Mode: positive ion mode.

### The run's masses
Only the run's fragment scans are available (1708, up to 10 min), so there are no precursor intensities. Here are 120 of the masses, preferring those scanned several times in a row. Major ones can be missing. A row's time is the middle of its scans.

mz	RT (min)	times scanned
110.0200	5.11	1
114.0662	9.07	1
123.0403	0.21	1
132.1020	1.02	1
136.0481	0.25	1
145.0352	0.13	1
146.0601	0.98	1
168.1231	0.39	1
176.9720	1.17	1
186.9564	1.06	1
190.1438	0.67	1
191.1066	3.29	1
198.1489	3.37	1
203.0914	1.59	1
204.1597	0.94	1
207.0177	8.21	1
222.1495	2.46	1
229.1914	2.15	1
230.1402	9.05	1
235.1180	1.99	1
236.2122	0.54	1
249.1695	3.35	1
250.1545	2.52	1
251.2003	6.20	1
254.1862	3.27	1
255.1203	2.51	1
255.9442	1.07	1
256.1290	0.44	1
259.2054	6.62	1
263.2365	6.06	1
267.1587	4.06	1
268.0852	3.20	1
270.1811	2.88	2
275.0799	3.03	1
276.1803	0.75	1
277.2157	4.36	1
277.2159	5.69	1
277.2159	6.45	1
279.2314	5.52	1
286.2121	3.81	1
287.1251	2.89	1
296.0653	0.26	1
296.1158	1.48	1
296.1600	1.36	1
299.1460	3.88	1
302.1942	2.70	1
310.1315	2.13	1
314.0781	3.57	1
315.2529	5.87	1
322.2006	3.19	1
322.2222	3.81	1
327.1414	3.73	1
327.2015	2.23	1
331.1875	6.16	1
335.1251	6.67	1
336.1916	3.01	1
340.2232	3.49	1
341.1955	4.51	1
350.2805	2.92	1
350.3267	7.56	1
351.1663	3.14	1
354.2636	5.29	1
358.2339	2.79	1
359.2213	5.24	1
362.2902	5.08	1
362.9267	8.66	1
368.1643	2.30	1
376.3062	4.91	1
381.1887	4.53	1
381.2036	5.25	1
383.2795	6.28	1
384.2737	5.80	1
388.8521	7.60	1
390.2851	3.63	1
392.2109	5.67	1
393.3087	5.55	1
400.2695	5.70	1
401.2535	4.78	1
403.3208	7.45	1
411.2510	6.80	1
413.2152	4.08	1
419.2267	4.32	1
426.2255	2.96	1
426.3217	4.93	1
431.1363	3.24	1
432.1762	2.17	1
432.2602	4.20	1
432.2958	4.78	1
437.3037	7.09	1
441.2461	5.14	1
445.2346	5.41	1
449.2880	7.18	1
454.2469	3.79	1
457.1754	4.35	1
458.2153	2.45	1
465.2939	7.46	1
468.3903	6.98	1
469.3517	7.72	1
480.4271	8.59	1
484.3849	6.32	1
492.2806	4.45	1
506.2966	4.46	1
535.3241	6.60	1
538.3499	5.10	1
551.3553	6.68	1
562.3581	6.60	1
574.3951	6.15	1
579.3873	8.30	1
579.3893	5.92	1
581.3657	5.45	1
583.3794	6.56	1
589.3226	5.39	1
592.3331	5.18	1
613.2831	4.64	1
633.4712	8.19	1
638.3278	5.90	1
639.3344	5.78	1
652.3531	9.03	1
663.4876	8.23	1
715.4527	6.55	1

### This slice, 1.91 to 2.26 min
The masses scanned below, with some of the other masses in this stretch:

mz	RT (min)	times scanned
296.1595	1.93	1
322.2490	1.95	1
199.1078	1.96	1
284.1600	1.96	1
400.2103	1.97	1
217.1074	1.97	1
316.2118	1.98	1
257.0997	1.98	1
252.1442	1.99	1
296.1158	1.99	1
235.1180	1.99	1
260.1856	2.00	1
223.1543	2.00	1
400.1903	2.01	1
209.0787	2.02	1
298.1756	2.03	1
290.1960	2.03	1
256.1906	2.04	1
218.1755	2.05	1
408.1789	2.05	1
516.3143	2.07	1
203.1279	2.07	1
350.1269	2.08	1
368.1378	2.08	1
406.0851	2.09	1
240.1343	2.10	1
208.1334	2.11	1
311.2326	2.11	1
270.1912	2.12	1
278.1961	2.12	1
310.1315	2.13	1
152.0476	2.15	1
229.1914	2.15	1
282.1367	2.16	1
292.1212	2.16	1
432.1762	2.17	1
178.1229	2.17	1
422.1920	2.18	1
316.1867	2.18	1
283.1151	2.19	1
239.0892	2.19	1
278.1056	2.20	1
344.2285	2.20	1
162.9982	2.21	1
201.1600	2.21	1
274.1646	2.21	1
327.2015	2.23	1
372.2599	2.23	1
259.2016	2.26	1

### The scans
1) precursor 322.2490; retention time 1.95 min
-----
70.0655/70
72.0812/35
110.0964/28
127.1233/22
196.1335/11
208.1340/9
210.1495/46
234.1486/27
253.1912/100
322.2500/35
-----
Formula candidates: C18H32N3O2+, score 0.87. Assuming C18H32N3O2+: assigned product ions: 253.1912 C14H25N2O2+, 234.1486 C14H20NO2+, 210.1495 C12H20NO2+, 208.1340 C12H18NO2+, 196.1335 C11H18NO2+, 127.1233 C7H15N2+, 110.0964 C7H12N+, 72.0812 C4H10N+, 70.0655 C4H8N+. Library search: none.

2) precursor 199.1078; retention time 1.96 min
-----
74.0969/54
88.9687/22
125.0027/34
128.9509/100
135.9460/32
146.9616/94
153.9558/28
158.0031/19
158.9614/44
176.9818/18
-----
Fragments with one fitting formula: 74.0969 C4H12N+. No confident formula. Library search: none.

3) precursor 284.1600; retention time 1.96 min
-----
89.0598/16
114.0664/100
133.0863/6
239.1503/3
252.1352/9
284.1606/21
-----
Formula candidates: C13H22N3O4+, score 0.89. If right, neutral C13H21N3O4, [M+H]+. Assuming C13H22N3O4+: fragment formulas: 252.1352 C12H18N3O3+, 133.0863 C6H13O3+, 114.0664 C4H8N3O+, 89.0598 C4H9O2+. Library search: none.

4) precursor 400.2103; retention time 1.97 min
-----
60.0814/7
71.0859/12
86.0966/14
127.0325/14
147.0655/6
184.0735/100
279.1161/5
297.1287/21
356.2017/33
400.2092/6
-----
Fragments with one fitting formula: 86.0966 C5H12N+, 71.0859 C5H11+, 60.0814 C3H10N+. No confident formula. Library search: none.

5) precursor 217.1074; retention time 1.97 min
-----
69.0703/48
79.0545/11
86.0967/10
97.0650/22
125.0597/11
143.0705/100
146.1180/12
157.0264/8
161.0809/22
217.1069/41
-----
Best ion formula, uncertain: C10H17O5+. (p = 0.59).
Annotated peaks: 217.1069 precursor; 161.0809 C7H13O4+ (loss of C3H4O); 143.0705 C7H11O3+ (loss of C3H6O2); 125.0597 C7H9O2+ (loss of C3H8O3); 97.0650 C6H9O+; 79.0545 C6H7+; 69.0703 C5H9+

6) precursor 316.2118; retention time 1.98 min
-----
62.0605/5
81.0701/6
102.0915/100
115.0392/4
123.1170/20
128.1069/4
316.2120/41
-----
C16H30NO5+; most likely C16H29NO5 as [M+H]+. No structure assigned. (p = 0.91). Likely class: Fatty Acyls.
Annotated peaks: 316.2120 precursor; 128.1069 C7H14NO+; 123.1170 C9H15+; 115.0392 C5H7O3+; 102.0915 C5H12NO+; 81.0701 C6H9+; 62.0605 C2H8NO+
Possible structures for C16H29NO5 [M+H]+ (probability): COC(=O)CCC(=O)OCCN1C(C)(C)CC(O)CC1(C)C: 0.11; CC1(C)CC(OC(=O)CCCC(=O)O)CC(C)(C)N1CCO (in silico): 0.03; COC(=O)CCC(=O)OC1CC(C)(C)N(CCO)C(C)(C)C1 (in silico): 0.03; not listed: 0.83

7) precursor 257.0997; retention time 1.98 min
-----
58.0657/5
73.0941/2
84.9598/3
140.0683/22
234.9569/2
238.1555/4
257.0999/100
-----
Composition C10H18NaO6+; not identified further. Another ion of the same compound would help confirm this.

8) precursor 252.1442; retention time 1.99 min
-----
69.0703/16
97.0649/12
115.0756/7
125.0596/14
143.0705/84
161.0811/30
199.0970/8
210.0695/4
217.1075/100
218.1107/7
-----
Composition C10H22NO6+; not identified further. (p = 1.00). Likely class: Hydroxy acids and derivatives.
Annotated peaks: 217.1075 C10H17O5+ (loss of H2O + NH3); 199.0970 C10H15O4+ (loss of 2 H2O + NH3); 161.0811 C7H13O4+ (loss of C3H9NO2); 143.0705 C7H11O3+; 125.0596 C7H9O2+; 115.0756 C6H11O2+; 97.0649 C6H9O+; 69.0703 C5H9+

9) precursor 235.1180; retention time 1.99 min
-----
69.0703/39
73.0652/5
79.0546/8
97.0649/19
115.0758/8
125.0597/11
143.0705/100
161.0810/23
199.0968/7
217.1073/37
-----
C10H19O6+; most likely C10H18O6 as [M+H]+. No structure assigned. (p = 0.99). Likely class: Hydroxy acids and derivatives.
Annotated peaks: 217.1073 C10H17O5+ (loss of H2O); 199.0968 C10H15O4+ (loss of 2 H2O); 161.0810 C7H13O4+ (loss of C3H6O2); 143.0705 C7H11O3+ (loss of C3H8O3); 125.0597 C7H9O2+; 115.0758 C6H11O2+; 97.0649 C6H9O+; 79.0546 C6H7+; 73.0652 C4H9O+; 69.0703 C5H9+
Possible structures for C10H18O6 [M+H]+ (probability): 7-(2,3-dihydroxypropoxy)-7-oxoheptanoic acid, O=C(O)CCCCCC(=O)OCC(O)CO (in silico): 0.12; O=C(O)CCCCCC(=O)OC(CO)CO (in silico): 0.05; CC(CC(C)C(=O)OC(CO)CO)C(=O)O: 0.03; not listed: 0.80

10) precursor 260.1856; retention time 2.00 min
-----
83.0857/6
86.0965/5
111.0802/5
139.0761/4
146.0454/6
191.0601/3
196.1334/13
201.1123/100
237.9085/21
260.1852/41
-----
C13H26NO4+; most likely C13H26NO4 as [M]+. No structure assigned. (p = 0.89).
Annotated peaks: 260.1852 precursor; 201.1123 C10H17O4+ (loss of C3H9N); 196.1334 C11H18NO2+; 146.0454 C5H8NO4+; 139.0761 C8H11O2+; 111.0802 C7H11O+; 86.0965 C5H12N+; 83.0857 C6H11+
Possible structures for C13H26NO4 [M]+ (probability): 2-(7-carboxyheptanoyloxy)ethyl-trimethylazanium, C[N+](C)(C)CCOC(=O)CCCCCCC(=O)O (in silico): 0.17; not listed: 0.83

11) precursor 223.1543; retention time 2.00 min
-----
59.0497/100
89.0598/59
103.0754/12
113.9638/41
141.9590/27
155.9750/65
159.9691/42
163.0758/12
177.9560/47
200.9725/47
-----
C10H23O5+; most likely C10H22O5 as [M+H]+. No structure assigned. Some main peaks are unassigned, so the spectrum may be mixed.

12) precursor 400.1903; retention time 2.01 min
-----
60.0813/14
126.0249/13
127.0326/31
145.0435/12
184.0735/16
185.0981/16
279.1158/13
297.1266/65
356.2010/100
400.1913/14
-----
Precursor loses CO2 to 356.2010. Fragments with one fitting formula: 60.0813 C3H10N+. Formula candidates: C18H30N3O5S+, score 0.13. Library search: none.

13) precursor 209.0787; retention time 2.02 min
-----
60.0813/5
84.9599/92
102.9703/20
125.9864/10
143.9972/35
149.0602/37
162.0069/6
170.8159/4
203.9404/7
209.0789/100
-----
Best ion formula, uncertain: C9H14NaO4+. Another ion of the same compound would help confirm this.

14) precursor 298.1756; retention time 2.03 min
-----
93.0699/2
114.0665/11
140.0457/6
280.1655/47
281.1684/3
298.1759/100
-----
Ion C14H24N3O4+; neutral C14H23N3O4, RDBE 5; structure open.
Annotated peaks: 298.1759 precursor; 280.1655 C14H22N3O3+ (loss of H2O); 140.0457 C5H6N3O2+; 114.0665 C4H8N3O+

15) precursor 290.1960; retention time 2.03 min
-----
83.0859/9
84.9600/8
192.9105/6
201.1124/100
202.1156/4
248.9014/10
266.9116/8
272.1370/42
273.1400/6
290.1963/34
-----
Composition C14H28NO5+; not identified further. A better scan would help confirm this. (p = 0.94).
Annotated peaks: 290.1963 precursor; 201.1124 C10H17O4+ (loss of C4H11NO); 83.0859 C6H11+

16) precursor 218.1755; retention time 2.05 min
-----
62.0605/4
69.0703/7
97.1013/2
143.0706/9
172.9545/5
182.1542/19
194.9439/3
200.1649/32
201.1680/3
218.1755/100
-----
[M+H]+ of C11H23NO3; best candidate, uncertain: 9-(2-hydroxyethylamino)nonanoic acid, O=C(O)CCCCCCCCNCCO. (p = 0.51).
Annotated peaks: 218.1755 precursor; 200.1649 C11H22NO2+ (loss of H2O); 182.1542 C11H20NO+ (loss of 2 H2O); 97.1013 C7H13+; 69.0703 C5H9+; 62.0605 C2H8NO+
Possible structures for C11H23NO3 [M+H]+ (probability): 9-(2-hydroxyethylamino)nonanoic acid, O=C(O)CCCCCCCCNCCO: 0.51; not listed: 0.49

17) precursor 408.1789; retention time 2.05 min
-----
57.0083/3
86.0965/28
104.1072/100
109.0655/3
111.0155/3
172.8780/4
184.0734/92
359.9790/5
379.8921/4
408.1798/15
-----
Fragments with one fitting formula: 104.1072 C5H14NO+, 86.0965 C5H12N+. Commonly read as 104.1072 (choline), though other structures fit. Formula candidates: C24H26NO5+, score 0.18. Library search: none.

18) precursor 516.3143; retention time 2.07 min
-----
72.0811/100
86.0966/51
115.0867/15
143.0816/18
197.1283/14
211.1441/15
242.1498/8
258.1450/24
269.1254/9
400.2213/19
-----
Fragments with one fitting formula: 143.0816 C6H11N2O2+, 115.0867 C5H11N2O+, 86.0966 C5H12N+, 72.0811 C4H10N+. Commonly read as 86.0966 (leucine or isoleucine immonium), though other structures fit. No confident formula. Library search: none.

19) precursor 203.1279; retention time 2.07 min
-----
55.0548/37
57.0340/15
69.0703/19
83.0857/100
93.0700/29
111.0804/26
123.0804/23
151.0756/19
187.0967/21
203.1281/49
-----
Composition C10H19O4+; not identified further. (p = 0.98).
Annotated peaks: 203.1281 precursor; 187.0967 C9H15O4+ (loss of CH4); 151.0756 C9H11O2+; 123.0804 C8H11O+; 111.0804 C7H11O+ (loss of C3H8O3); 93.0700 C7H9+; 83.0857 C6H11+; 69.0703 C5H9+; 57.0340 C3H5O+; 55.0548 C4H7+

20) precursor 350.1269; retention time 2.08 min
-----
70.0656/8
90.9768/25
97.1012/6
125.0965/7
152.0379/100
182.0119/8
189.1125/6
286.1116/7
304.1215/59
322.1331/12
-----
Composition C14H24NO7S+; not identified further. Another ion of the same compound would help confirm this. (p = 0.94).
Annotated peaks: 322.1331 C13H24NO6S+ (loss of CO); 304.1215 C13H22NO5S+ (loss of CH2O2); 286.1116 C13H20NO4S+ (loss of CH2O2 + H2O); 189.1125 C9H17O4+; 182.0119 C4H8NO5S+; 152.0379 C4H10NO3S+; 125.0965 C8H13O+; 97.1012 C7H13+; 70.0656 C4H8N+

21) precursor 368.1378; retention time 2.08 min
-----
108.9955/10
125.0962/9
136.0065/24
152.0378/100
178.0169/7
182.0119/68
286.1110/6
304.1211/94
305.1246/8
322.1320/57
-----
C14H26NO8S+; most likely C14H25NO8S as [M+H]+. No structure assigned. (p = 0.96).
Annotated peaks: 322.1320 C13H24NO6S+ (loss of CH2O2); 304.1211 C13H22NO5S+ (loss of CH2O2 + H2O); 286.1110 C13H20NO4S+; 182.0119 C4H8NO5S+; 178.0169 C5H8NO4S+; 152.0378 C4H10NO3S+; 136.0065 C3H6NO3S+; 125.0962 C8H13O+; 108.9955 C2H5O3S+
Possible structures for C14H25NO8S [M+H]+ (probability): O=C(O)CCCCCCCC(=O)CC(NCCS(=O)(=O)O)C(=O)O (in silico): 0.16; not listed: 0.84

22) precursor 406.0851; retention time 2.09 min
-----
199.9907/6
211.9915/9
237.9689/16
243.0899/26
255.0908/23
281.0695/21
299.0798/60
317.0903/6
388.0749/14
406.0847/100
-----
Precursor loses H2O to 388.0749. No confident formula. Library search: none.

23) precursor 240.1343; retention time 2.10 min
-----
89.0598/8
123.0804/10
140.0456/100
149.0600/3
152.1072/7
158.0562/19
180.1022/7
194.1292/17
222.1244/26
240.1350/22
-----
C11H18N3O3+; most likely C11H17N3O3 as [M+H]+. No structure assigned. (p = 0.92).
Annotated peaks: 240.1350 precursor; 222.1244 C11H16N3O2+ (loss of H2O); 194.1292 C10H16N3O+ (loss of CH2O2); 180.1022 C10H14NO2+ (loss of CH4N2O); 158.0562 C5H8N3O3+ (loss of C6H10); 152.1072 C9H14NO+ (loss of C2H4N2O2); 140.0456 C5H6N3O2+; 123.0804 C8H11O+

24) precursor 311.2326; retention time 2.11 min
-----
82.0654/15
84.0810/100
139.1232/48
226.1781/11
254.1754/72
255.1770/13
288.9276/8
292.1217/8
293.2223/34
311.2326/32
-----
Composition C17H31N2O3+; not identified further. (p = 0.91).
Annotated peaks: 311.2326 precursor; 293.2223 C17H29N2O2+ (loss of H2O); 254.1754 C14H24NO3+ (loss of C3H7N); 139.1232 C8H15N2+; 84.0810 C5H10N+; 82.0654 C5H8N+

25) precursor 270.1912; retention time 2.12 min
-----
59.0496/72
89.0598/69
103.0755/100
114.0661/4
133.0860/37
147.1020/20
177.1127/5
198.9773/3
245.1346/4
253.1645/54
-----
2,5,8,11,14-Pentaoxahexadecan-16-ol, COCCOCCOCCOCCOCCO; C11H24O6, [M+NH4]+. No standard was run. (p = 0.93). Likely class: Organooxygen compounds.
Annotated peaks: 253.1645 C11H25O6+ (loss of NH3); 177.1127 C8H17O4+; 147.1020 C7H15O3+ (*CCOCCOCCOC); 133.0860 C6H13O3+; 103.0755 C5H11O2+ (*CCOCCOC); 89.0598 C4H9O2+; 59.0496 C3H7O+
Possible structures for C11H24O6 [M+NH4]+ (probability): 2,5,8,11,14-Pentaoxahexadecan-16-ol, COCCOCCOCCOCCOCCO: 0.93; not listed: 0.07

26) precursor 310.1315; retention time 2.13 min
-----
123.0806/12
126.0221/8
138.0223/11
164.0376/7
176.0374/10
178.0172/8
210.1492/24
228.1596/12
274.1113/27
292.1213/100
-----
C12H24NO6S+; most likely C12H23NO6S as [M+H]+. No structure assigned. (p = 0.70).
Annotated peaks: 292.1213 C12H22NO5S+ (loss of H2O); 274.1113 C12H20NO4S+ (loss of 2 H2O); 228.1596 C12H22NO3+ (loss of H2O3S); 210.1492 C12H20NO2+; 178.0172 C5H8NO4S+; 176.0374 C6H10NO3S+; 164.0376 C5H10NO3S+; 138.0223 C3H8NO3S+; 126.0221 C2H8NO3S+; 123.0806 C8H11O+

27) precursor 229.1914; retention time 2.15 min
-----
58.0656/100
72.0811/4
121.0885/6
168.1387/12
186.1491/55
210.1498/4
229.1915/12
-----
Formula candidates: C12H25N2O2+, score 0.73. If right, neutral C12H24N2O2, [M+H]+. Assuming C12H25N2O2+: assigned product ions: 186.1491 C10H20NO2+, 168.1387 C10H18NO+, 58.0656 C3H8N+. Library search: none.

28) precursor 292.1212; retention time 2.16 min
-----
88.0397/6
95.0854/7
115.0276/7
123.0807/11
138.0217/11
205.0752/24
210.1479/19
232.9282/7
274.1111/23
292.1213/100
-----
Composition C12H22NO5S+; not identified further. Another ion of the same compound would help confirm this. (p = 0.94).
Annotated peaks: 292.1213 precursor; 274.1111 C12H20NO4S+ (loss of H2O); 210.1479 C12H20NO2+ (loss of H2O3S); 138.0217 C3H8NO3S+; 123.0807 C8H11O+; 95.0854 C7H11+; 88.0397 C3H6NO2+

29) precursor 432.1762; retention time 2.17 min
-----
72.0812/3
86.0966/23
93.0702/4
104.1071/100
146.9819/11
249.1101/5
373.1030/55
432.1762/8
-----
A weak lead: LPC 9:2;O, C17H32NO8P, [M+Na]+. (p = 0.65).
Annotated peaks: 432.1762 precursor; 373.1030 C14H23NaO8P+ (loss of C3H9N); 249.1101 C12H18NaO4+; 146.9819 C2H5NaO4P+; 104.1071 C5H14NO+; 86.0966 C5H12N+

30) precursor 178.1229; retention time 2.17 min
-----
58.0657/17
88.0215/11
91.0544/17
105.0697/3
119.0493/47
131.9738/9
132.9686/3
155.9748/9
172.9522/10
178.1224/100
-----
Composition C11H16NO+; not identified further. (p = 1.00).
Annotated peaks: 178.1224 precursor; 119.0493 C8H7O+ (loss of C3H9N); 105.0697 C8H9+ (loss of C3H7NO); 91.0544 C7H7+ (loss of C4H9NO); 58.0657 C3H8N+
Possible structures for C11H16NO [M]+ (probability): trimethyl(phenacyl)azanium, C[N+](C)(C)CC(=O)c1ccccc1: 0.23; (3-formylphenyl)methyl-trimethylazanium, C[N+](C)(C)Cc1cccc(C=O)c1: 0.18; (2-formylphenyl)methyl-trimethylazanium, C[N+](C)(C)Cc1ccccc1C=O: 0.17; (4-formylphenyl)methyl-trimethylazanium, C[N+](C)(C)Cc1ccc(C=O)cc1: 0.04; not listed: 0.38

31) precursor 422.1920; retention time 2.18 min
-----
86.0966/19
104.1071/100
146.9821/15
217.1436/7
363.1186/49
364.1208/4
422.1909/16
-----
A weak lead: LPC 8:0;O, C16H34NO8P, [M+Na]+. (p = 0.82).
Annotated peaks: 422.1909 precursor; 363.1186 C13H25NaO8P+ (loss of C3H9N); 217.1436 C11H21O4+; 146.9821 C2H5NaO4P+; 104.1071 C5H14NO+; 86.0966 C5H12N+

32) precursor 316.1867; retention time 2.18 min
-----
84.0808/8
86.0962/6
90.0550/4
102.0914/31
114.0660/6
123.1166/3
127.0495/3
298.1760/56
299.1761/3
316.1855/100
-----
Best ion formula, uncertain: C14H26N3O5+. (p = 0.75).
Annotated peaks: 316.1855 precursor; 298.1760 C14H24N3O4+ (loss of H2O); 127.0495 C5H7N2O2+; 123.1166 C9H15+; 114.0660 C4H8N3O+; 102.0914 C5H12NO+; 90.0550 C3H8NO2+; 86.0962 C5H12N+; 84.0808 C5H10N+

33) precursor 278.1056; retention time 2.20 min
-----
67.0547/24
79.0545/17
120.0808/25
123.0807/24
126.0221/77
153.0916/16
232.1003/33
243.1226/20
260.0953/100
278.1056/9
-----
Composition C11H20NO5S+; not identified further. (p = 0.99).
Annotated peaks: 278.1056 precursor; 260.0953 C11H18NO4S+ (loss of H2O); 232.1003 C10H18NO3S+ (loss of CH2O2); 153.0916 C9H13O2+; 126.0221 C2H8NO3S+; 123.0807 C8H11O+; 120.0808 C8H10N+; 79.0545 C6H7+; 67.0547 C5H7+

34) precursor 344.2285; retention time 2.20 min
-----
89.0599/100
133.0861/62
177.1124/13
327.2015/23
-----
heptaethylene glycol, OCCOCCOCCOCCOCCOCCOCCO; C14H30O8, [M+NH4]+. No standard was run. (p = 0.96). Likely class: Organooxygen compounds.
Annotated peaks: 327.2015 C14H31O8+ (loss of NH3); 177.1124 C8H17O4+ (*CCOCCOCCOCCO); 133.0861 C6H13O3+ (*CCOCCOCCO); 89.0599 C4H9O2+ (*CCOCCO)
Possible structures for C14H30O8 [M+NH4]+ (probability): heptaethylene glycol, OCCOCCOCCOCCOCCOCCOCCO: 0.96; not listed: 0.04

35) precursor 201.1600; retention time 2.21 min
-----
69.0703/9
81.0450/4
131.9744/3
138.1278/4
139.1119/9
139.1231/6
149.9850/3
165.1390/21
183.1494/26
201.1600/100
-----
C10H21N2O2+; most likely C10H20N2O2 as [M+H]+. No structure assigned. (p = 0.70).
Annotated peaks: 201.1600 precursor; 183.1494 C10H19N2O+ (loss of H2O); 165.1390 C10H17N2+ (loss of 2 H2O); 139.1231 C8H15N2+ (loss of C2H6O2); 139.1119 C9H15O+ (loss of CH6N2O); 138.1278 C9H16N+ (loss of CH5NO2); 81.0450 C4H5N2+; 69.0703 C5H9+

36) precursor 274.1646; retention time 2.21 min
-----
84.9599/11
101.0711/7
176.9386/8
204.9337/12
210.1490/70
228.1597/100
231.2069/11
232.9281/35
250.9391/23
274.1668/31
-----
Precursor loses CH2O2 to 228.1597, CH2O2 + H2O to 210.1490. Fragments with one fitting formula: 101.0711 C4H9N2O+. No confident formula. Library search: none.

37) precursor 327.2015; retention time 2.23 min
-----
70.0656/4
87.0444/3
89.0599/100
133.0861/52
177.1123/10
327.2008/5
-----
Comes out with scan 34, and together they fit one molecule, C14H30O8, as [M+NH4]+ there and [M+H]+ here. heptaethylene glycol, OCCOCCOCCOCCOCCOCCOCCO; C14H30O8, [M+H]+. No standard was run. (p = 0.98). Likely class: Organooxygen compounds.
Annotated peaks: 327.2008 precursor; 177.1123 C8H17O4+ (*CCOCCOCCOCCO); 133.0861 C6H13O3+ (*CCOCCOCCO); 89.0599 C4H9O2+ (*CCOCCO)
Possible structures for C14H30O8 [M+H]+ (probability): heptaethylene glycol, OCCOCCOCCOCCOCCOCCOCCO: 0.98; not listed: 0.02

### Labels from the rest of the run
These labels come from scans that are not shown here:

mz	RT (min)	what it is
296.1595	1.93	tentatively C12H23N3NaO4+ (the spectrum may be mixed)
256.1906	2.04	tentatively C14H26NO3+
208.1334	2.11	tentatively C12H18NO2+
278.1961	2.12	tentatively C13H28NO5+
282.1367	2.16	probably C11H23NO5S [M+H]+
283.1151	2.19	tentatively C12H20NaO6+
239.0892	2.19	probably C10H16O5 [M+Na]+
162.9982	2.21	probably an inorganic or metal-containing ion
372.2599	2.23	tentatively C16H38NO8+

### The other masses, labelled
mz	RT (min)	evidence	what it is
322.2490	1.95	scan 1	unknown
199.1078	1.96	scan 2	unknown
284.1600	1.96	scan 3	unknown
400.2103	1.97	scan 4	unknown
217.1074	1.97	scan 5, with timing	probably [M+H-H2O]+ of the molecule that gives 235.1180 (C10H18O6)
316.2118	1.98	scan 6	probably C16H29NO5 [M+H]+
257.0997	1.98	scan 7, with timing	probably [M+Na]+ of the molecule that gives 235.1180 (C10H18O6)
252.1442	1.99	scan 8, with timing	probably [M+NH4]+ of the molecule that gives 235.1180 (C10H18O6)
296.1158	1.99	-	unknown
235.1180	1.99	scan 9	probably C10H18O6 [M+H]+
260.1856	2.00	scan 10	probably C13H26NO4 [M]+
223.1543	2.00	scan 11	probably C10H22O5 [M+H]+ (the spectrum may be mixed)
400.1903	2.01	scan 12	unknown
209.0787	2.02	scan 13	tentatively C9H14NaO4+
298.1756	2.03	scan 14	C14H24N3O4+
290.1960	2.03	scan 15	probably C14H28NO5+
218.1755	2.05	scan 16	tentatively 9-(2-hydroxyethylamino)nonanoic acid, C11H23NO3 [M+H]+
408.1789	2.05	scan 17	unknown
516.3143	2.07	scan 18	unknown
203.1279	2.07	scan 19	C10H19O4+
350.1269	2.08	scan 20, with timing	probably [M+H-H2O]+ of the molecule that gives 368.1378 (C14H25NO8S)
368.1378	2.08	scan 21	probably C14H25NO8S [M+H]+
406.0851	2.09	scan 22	unknown
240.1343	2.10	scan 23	probably C11H17N3O3 [M+H]+
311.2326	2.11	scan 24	C17H31N2O3+
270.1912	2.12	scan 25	2,5,8,11,14-Pentaoxahexadecan-16-ol, C11H24O6 [M+NH4]+, usually a lab contaminant
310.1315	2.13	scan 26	probably C12H23NO6S [M+H]+
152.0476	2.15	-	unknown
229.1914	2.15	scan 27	unknown
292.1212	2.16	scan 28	probably C12H22NO5S+
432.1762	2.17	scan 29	tentatively LPC 9:2;O, C17H32NO8P [M+Na]+
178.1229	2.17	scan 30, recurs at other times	C11H16NO+ (perhaps background, or a peak's tail)
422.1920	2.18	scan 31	tentatively LPC 8:0;O, C16H34NO8P [M+Na]+
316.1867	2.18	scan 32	tentatively C14H26N3O5+
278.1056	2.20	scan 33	C11H20NO5S+
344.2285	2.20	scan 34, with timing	probably [M+NH4]+ of the molecule that gives 327.2015 (heptaethylene glycol), usually a lab contaminant
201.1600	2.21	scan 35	probably C10H20N2O2 [M+H]+
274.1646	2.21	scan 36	unknown
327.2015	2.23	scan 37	heptaethylene glycol, C14H30O8 [M+H]+, usually a lab contaminant
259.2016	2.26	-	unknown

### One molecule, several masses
- At 1.99 min, 4 masses probably come from one molecule, C10H18O6: 235.1180 [M+H]+, 257.0997 [M+Na]+, 252.1442 [M+NH4]+ and 217.1074 [M+H-H2O]+.
- At 2.08 min, 2 masses probably come from one molecule, C14H25NO8S: 368.1378 [M+H]+ and 350.1269 [M+H-H2O]+.
- At 2.23 min, 2 masses probably come from one molecule, heptaethylene glycol (C14H30O8), usually a lab contaminant: 327.2015 [M+H]+ and 344.2285 [M+NH4]+.